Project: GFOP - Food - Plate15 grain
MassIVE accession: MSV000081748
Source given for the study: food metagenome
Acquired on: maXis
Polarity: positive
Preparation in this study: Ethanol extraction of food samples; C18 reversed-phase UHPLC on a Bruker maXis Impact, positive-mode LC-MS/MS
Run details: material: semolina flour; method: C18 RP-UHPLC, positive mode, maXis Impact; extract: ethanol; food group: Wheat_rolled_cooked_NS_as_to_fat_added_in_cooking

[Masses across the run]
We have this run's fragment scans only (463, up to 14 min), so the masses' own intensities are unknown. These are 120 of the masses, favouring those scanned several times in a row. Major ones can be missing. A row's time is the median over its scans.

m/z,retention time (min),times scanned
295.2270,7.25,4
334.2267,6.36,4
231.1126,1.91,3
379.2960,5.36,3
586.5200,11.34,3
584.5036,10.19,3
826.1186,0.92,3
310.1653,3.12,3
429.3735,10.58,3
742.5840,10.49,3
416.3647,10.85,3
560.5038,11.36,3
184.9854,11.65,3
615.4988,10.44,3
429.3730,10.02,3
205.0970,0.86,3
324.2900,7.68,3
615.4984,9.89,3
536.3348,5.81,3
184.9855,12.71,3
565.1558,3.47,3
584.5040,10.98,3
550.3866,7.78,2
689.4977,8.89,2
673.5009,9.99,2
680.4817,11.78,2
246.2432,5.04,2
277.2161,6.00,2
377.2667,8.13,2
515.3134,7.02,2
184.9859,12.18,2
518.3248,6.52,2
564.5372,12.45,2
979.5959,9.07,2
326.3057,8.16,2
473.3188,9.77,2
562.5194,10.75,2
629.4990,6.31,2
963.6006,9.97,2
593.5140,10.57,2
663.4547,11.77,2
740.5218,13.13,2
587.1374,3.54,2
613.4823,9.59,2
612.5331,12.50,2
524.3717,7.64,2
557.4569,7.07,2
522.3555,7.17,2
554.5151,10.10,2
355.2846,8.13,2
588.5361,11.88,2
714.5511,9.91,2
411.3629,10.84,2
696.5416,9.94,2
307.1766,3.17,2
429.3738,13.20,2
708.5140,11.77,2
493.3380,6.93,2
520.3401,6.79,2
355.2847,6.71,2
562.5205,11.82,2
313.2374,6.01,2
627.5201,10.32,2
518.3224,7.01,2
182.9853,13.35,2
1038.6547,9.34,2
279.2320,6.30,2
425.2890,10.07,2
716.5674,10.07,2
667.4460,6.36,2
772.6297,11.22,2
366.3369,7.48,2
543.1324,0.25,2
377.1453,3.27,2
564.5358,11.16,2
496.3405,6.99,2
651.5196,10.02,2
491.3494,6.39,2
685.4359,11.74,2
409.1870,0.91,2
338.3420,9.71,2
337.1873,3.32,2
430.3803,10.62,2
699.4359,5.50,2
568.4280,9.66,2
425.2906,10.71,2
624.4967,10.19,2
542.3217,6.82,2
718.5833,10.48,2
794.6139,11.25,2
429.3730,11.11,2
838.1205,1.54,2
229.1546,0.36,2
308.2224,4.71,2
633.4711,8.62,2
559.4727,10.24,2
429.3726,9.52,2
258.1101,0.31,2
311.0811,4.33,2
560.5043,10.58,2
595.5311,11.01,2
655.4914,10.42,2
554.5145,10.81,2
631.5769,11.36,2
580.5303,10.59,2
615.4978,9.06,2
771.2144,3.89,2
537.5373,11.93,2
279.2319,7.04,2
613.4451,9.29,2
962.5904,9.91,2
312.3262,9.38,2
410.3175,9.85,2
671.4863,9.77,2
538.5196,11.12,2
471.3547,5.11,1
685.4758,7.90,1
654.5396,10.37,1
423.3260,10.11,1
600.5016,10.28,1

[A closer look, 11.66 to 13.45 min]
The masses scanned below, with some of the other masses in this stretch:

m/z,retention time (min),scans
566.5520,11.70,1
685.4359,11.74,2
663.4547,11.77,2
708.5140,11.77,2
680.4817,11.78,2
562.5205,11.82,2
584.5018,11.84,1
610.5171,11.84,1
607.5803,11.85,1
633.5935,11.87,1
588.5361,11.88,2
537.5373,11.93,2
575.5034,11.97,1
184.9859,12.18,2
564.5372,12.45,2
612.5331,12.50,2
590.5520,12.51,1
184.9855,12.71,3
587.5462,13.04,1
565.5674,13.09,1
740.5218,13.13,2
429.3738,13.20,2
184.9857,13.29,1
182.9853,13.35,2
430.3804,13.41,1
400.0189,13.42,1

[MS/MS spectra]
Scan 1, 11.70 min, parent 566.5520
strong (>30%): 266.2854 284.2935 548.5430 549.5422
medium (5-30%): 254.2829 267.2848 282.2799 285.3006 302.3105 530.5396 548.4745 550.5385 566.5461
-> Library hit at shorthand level: Cer 36:1;O2 | C36H71NO3 | [M+H]+. Sum composition; the individual chains are not resolved.
Assigned peaks:
  282.2799: C18H36NO+
  284.2935: C18H38NO+
  566.5461: C36H72NO3+ precursor

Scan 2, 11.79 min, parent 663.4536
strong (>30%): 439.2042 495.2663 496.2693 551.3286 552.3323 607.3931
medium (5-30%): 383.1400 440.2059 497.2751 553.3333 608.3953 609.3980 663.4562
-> [M+H]+, C42H63O4P, P(=O)(Oc1ccc(C(C)(C)C)cc1C(C)(C)C)(Oc1ccc(C(C)(C)C)cc1C(C)(C)C)Oc1ccc(C(C)(C)C)cc1C(C)(C)C, Tris(2,4-di-tert-butylphenyl)phosphate [level 2].
Assigned peaks:
  383.1400: C22H24O4P+
  439.2042: C26H32O4P+
  495.2663: C30H40O4P+
  551.3286: C34H48O4P+
  607.3931: C38H56O4P+ loss of C4H8
  663.4562: C42H64O4P+ precursor

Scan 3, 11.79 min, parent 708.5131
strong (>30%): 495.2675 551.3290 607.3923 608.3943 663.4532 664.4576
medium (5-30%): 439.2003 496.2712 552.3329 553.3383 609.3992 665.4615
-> Candidate ion formulas, none certain: C51H66NO+ 0.11. Precursor loses C2H7N to 663.4532.

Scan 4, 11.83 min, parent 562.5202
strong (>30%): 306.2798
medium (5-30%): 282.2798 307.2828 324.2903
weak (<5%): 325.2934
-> C36H68NO3+; most likely C36H67NO3 as [M+H]+. No structure assigned.
Assigned peaks:
  282.2798: C18H36NO+
  306.2798: C20H36NO+
  324.2903: C20H38NO2+
Possible structures for C36H67NO3 [M+H]+ (probability):
  15% CCCCCC=CCC=CCCCCCCCC(=O)NCCOC(=O)CCCCCCCCCCCCCCC (in silico)
  7% N-hexadecanoyl-N-(2-hydroxyethyl)octadeca-9,12-dienamide, CCCCCC=CCC=CCCCCCCCC(=O)N(CCO)C(=O)CCCCCCCCCCCCCCC
  6% 2-(hexadecanoylamino)ethyl (9Z,12Z)-octadeca-9,12-dienoate, CCCCCC=CCC=CCCCCCCCC(=O)OCCNC(=O)CCCCCCCCCCCCCCC
  72% not listed

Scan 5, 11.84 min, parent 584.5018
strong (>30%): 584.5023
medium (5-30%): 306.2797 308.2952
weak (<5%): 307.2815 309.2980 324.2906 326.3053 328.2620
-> Comes out with scan 4, and together they fit one molecule, C36H67NO3, as [M+H]+ there and [M+Na]+ here. The ion is then C36H67NNaO3+.
Assigned peaks:
  306.2797: C20H36NO+
  308.2952: C20H38NO+
  324.2906: C20H38NO2+
  326.3053: C20H40NO2+
  328.2620: C20H35NNaO+
  584.5023: C36H67NNaO3+ precursor

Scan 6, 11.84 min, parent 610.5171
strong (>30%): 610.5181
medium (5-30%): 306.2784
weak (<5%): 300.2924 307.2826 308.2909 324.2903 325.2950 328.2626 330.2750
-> C38H69NNaO3+; most likely C38H69NO3 as [M+Na]+. No structure assigned. Likely class: Fatty Acyls. Another ion of the same compound would help confirm this.
Assigned peaks:
  306.2784: C20H36NO+
  324.2903: C20H38NO2+
  328.2626: C22H34NO+
  610.5181: C38H69NNaO3+ precursor

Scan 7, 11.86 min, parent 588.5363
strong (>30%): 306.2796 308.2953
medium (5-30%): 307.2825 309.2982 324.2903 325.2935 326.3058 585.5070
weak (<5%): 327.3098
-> Comes out with scan 6, and the two masses fit one molecule, C38H69NO3, as [M+Na]+ there and [M+H]+ here. So this ion is probably C38H70NO3+.
Assigned peaks:
  306.2796: C20H36NO+
  308.2953: C20H38NO+
  324.2903: C20H38NO2+
  326.3058: C20H40NO2+
Possible structures for C38H69NO3 [M+H]+ (probability):
  19% CCCCCC=CCC=CCCCCCCCC(=O)NCCOC(=O)CCCCCCCC=CCCCCCCCC (in silico)
  81% not listed

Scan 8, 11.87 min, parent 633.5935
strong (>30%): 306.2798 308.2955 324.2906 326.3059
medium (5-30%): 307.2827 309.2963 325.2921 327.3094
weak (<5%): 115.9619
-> Candidate ion formulas, none certain: C40H77N2O3+ 0.77. The first would be C40H76N2O3 as [M+H]+. Assuming C40H77N2O3+: fragments: 326.3059 C20H40NO2+, 324.2906 C20H38NO2+, 308.2955 C20H38NO+, 306.2798 C20H36NO+.

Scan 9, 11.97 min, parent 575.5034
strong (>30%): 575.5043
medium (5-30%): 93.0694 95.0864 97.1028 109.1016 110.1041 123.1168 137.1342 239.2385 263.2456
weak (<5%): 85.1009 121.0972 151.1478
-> Tentative composition C37H67O4+.
Assigned peaks:
  85.1009: C6H13+
  93.0694: C7H9+
  95.0864: C7H11+
  109.1016: C8H13+
  123.1168: C9H15+
  151.1478: C11H19+
  575.5043: C37H67O4+ precursor

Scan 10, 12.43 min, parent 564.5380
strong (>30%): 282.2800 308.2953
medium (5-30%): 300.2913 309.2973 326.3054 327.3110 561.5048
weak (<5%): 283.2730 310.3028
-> C36H70NO3+; most likely C36H69NO3 as [M+H]+. No structure assigned. Likely class: Fatty Acyls.
Assigned peaks:
  282.2800: C18H36NO+
  308.2953: C20H38NO+
  326.3054: C20H40NO2+
Possible structures for C36H69NO3 [M+H]+ (probability):
  10% CCCCCCCCC=CCCCCCCCC(=O)OCCNC(=O)CCCCCCCCCCCCCCC (in silico)
  9% CCCCCCCCC=CCCCCCCCC(=O)NCCOC(=O)CCCCCCCCCCCCCCC (in silico)
  5% N-hexadecanoyl-N-(2-hydroxyethyl)octadec-9-enamide, CCCCCCCCC=CCCCCCCCC(=O)N(CCO)C(=O)CCCCCCCCCCCCCCC
  76% not listed

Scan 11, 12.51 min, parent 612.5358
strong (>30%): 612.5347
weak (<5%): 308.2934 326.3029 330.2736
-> Composition C38H71NNaO3+; not identified further. Another ion of the same compound would help confirm this.

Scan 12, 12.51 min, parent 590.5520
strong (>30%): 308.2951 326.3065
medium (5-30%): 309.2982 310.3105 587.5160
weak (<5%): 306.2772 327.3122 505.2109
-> [M+H]+ of C38H71NO3; a weak lead is 2-[(9Z)-octadecenoylamino]ethyl (9Z)-octadecenoate, CCCCCCCCC=CCCCCCCCC(=O)NCCOC(=O)CCCCCCCC=CCCCCCCCC or something close to it. Likely class: Fatty Acyls.
Assigned peaks:
  308.2951: C20H38NO+
  310.3105: C20H40NO+
  326.3065: C20H40NO2+

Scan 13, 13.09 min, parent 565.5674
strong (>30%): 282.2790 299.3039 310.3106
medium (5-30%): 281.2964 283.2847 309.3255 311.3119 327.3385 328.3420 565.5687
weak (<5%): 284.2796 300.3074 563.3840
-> C36H73N2O2+; most likely C36H72N2O2 as [M+H]+. No structure assigned. Likely class: Fatty Acyls.
Assigned peaks:
  282.2790: C18H36NO+
  309.3255: C20H41N2+
  310.3106: C20H40NO+
  565.5687: C36H73N2O2+ precursor
Possible structures for C36H72N2O2 [M+H]+ (probability):
  56% N-[2-(hexadecanoylamino)ethyl]octadecanamide, CCCCCCCCCCCCCCCCCC(=O)NCCNC(=O)CCCCCCCCCCCCCCC
  44% not listed

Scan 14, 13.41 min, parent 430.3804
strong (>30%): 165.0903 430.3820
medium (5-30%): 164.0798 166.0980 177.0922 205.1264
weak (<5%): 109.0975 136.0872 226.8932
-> Candidate ion formulas, none certain: C27H48N3O+ 0.09.

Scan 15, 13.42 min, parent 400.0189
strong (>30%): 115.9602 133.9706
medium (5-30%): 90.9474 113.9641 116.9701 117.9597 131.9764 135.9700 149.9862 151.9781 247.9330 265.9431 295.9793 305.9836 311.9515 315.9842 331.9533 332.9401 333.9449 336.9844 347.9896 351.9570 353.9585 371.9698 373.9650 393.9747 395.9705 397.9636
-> Reads as inorganic or metal-containing ion.

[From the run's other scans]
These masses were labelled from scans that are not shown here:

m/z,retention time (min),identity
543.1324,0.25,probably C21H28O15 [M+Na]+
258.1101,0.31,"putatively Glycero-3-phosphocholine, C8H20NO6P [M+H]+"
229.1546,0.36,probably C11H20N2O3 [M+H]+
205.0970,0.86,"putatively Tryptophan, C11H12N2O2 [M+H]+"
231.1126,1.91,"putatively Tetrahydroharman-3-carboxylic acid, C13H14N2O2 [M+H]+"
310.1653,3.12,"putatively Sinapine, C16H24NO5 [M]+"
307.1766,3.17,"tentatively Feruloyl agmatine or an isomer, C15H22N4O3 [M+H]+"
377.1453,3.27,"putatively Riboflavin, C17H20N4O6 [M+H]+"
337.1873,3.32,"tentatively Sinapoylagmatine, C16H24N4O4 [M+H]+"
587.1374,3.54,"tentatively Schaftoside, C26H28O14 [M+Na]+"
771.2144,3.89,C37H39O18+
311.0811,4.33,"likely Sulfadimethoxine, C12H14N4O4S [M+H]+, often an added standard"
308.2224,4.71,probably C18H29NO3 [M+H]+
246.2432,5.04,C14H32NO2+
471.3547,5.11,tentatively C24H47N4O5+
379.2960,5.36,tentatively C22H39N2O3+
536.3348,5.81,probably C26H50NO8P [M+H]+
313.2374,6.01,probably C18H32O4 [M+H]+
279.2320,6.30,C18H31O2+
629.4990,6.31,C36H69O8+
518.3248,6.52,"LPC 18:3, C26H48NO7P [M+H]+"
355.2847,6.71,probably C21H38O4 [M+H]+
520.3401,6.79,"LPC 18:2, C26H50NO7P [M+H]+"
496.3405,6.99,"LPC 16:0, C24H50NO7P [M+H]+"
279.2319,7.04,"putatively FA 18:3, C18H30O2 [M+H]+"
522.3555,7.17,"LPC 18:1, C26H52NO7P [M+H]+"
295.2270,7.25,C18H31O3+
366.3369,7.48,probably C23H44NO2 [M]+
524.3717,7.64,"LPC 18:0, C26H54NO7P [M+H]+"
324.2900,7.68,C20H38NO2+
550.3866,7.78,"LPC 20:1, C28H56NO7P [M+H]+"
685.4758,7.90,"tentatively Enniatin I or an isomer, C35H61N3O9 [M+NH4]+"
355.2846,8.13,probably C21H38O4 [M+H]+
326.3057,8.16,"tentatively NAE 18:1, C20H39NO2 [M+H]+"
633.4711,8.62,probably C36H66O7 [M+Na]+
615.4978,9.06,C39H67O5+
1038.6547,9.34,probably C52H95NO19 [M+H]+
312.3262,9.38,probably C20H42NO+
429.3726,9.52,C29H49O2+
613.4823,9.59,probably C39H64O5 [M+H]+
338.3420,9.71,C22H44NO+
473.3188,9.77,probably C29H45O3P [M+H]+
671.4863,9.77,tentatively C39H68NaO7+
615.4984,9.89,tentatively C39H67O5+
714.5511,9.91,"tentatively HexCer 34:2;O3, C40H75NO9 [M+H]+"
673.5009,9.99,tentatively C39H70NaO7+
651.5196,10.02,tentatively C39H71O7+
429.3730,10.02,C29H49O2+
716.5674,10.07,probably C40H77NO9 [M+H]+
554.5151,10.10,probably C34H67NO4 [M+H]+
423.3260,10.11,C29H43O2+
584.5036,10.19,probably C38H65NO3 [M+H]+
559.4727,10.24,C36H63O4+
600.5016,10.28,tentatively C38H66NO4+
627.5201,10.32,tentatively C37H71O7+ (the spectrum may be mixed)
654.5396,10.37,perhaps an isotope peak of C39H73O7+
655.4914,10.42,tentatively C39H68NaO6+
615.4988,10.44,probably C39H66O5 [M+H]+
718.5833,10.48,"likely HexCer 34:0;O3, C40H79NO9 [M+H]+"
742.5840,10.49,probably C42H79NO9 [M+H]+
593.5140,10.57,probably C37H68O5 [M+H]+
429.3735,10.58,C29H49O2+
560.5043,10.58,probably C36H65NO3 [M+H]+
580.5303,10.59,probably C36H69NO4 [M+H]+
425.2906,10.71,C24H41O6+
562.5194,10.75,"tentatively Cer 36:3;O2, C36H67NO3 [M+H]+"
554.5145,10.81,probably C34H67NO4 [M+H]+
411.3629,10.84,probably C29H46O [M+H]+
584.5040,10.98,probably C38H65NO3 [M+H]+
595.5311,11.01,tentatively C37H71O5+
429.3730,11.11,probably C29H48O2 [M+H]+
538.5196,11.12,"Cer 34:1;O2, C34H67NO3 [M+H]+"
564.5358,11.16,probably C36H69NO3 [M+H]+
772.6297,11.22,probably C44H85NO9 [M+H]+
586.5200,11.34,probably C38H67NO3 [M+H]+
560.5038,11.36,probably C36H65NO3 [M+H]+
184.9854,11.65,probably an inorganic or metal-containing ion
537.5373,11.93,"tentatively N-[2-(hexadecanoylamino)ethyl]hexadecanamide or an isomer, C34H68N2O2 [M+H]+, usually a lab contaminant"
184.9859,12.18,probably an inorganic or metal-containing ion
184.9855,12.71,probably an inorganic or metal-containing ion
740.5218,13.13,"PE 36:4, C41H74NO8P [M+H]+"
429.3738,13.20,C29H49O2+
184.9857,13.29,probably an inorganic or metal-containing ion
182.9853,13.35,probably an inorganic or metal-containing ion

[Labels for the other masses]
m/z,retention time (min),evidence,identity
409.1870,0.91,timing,probably [2M+H]+ of the molecule that gives 205.0970 (putatively Tryptophan)
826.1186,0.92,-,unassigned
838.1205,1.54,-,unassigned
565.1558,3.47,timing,probably [M+H]+ of the molecule that gives 587.1374 (tentatively Schaftoside)
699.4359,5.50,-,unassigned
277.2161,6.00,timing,probably [M+H-2H2O]+ of the molecule that gives 313.2374 (C18H32O4)
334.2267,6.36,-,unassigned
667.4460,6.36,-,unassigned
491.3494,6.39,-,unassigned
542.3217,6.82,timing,probably [M+Na]+ of the molecule that gives 520.3401 (LPC 18:2)
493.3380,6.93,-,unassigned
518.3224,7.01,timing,probably [M+Na]+ of the molecule that gives 496.3405 (LPC 16:0)
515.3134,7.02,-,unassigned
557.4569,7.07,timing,probably [2M+H]+ of the molecule that gives 279.2319 (putatively FA 18:3)
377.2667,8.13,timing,probably [M+Na]+ of the molecule that gives 355.2846 (C21H38O4)
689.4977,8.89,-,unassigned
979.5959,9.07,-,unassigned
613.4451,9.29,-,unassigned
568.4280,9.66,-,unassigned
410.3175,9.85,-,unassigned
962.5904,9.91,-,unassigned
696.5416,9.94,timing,probably [M+H-H2O]+ of the molecule that gives 714.5511 (tentatively HexCer 34:2;O3)
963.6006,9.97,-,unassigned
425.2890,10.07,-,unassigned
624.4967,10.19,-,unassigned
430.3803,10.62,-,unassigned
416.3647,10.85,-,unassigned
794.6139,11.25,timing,probably [M+Na]+ of the molecule that gives 772.6297 (C44H85NO9)
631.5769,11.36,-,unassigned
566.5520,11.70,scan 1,"putatively Cer 36:1;O2, C36H71NO3 [M+H]+"
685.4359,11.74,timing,"probably [M+Na]+ of the molecule that gives 663.4547 (putatively Tris(2,4-di-tert-butylphenyl)phosphate), usually a lab contaminant"
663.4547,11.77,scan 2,"putatively Tris(2,4-di-tert-butylphenyl)phosphate, C42H63O4P [M+H]+, usually a lab contaminant"
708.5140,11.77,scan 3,unassigned
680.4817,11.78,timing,"probably [M+NH4]+ of the molecule that gives 663.4547 (putatively Tris(2,4-di-tert-butylphenyl)phosphate), usually a lab contaminant"
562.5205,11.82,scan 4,probably C36H67NO3 [M+H]+
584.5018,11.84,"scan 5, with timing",probably [M+Na]+ of the molecule that gives 562.5205 (C36H67NO3)
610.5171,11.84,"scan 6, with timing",probably [M+Na]+ of the molecule that gives 588.5361 (C38H69NO3)
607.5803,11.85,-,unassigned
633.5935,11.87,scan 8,unassigned
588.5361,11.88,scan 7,probably C38H69NO3 [M+H]+
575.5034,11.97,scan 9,tentatively C37H67O4+
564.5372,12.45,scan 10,probably C36H69NO3 [M+H]+
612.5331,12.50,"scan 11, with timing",probably [M+Na]+ of the molecule that gives 590.5520 (C38H71NO3)
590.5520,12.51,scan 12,"tentatively 2-[(9Z)-octadecenoylamino]ethyl (9Z)-octadecenoate or an isomer, C38H71NO3 [M+H]+"
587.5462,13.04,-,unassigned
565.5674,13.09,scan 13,probably C36H72N2O2 [M+H]+
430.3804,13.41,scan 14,unassigned
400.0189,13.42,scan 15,probably an inorganic or metal-containing ion

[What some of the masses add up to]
- At 0.86 min, 2 masses probably come from one molecule, putatively Tryptophan (C11H12N2O2): 205.0970 [M+H]+ and 409.1870 [2M+H]+.
- At 3.54 min, 2 masses probably come from one molecule, tentatively Schaftoside (C26H28O14): 587.1374 [M+Na]+ and 565.1558 [M+H]+.
- At 6.01 min, 2 masses probably come from one molecule, C18H32O4: 313.2374 [M+H]+ and 277.2161 [M+H-2H2O]+.
- At 6.79 min, 2 masses probably come from one molecule, LPC 18:2 (C26H50NO7P): 520.3401 [M+H]+ and 542.3217 [M+Na]+.
- At 6.99 min, 2 masses probably come from one molecule, LPC 16:0 (C24H50NO7P): 496.3405 [M+H]+ and 518.3224 [M+Na]+.
- At 7.04 min, 2 masses probably come from one molecule, putatively FA 18:3 (C18H30O2): 279.2319 [M+H]+ and 557.4569 [2M+H]+.
- At 8.13 min, 2 masses probably come from one molecule, C21H38O4: 355.2846 [M+H]+ and 377.2667 [M+Na]+.
- At 9.91 min, 2 masses probably come from one molecule, tentatively HexCer 34:2;O3 (C40H75NO9): 714.5511 [M+H]+ and 696.5416 [M+H-H2O]+.
- At 11.22 min, 2 masses probably come from one molecule, C44H85NO9: 772.6297 [M+H]+ and 794.6139 [M+Na]+.
- At 11.77 min, 3 masses probably come from one molecule, putatively Tris(2,4-di-tert-butylphenyl)phosphate (C42H63O4P), usually a lab contaminant: 663.4547 [M+H]+, 685.4359 [M+Na]+ and 680.4817 [M+NH4]+.
- At 11.82 min, 2 masses probably come from one molecule, C36H67NO3: 562.5205 [M+H]+ and 584.5018 [M+Na]+.
- At 11.88 min, 2 masses probably come from one molecule, C38H69NO3: 588.5361 [M+H]+ and 610.5171 [M+Na]+.
- At 12.51 min, 2 masses probably come from one molecule, tentatively 2-[(9Z)-octadecenoylamino]ethyl (9Z)-octadecenoate or an isomer (C38H71NO3): 590.5520 [M+H]+ and 612.5331 [M+Na]+.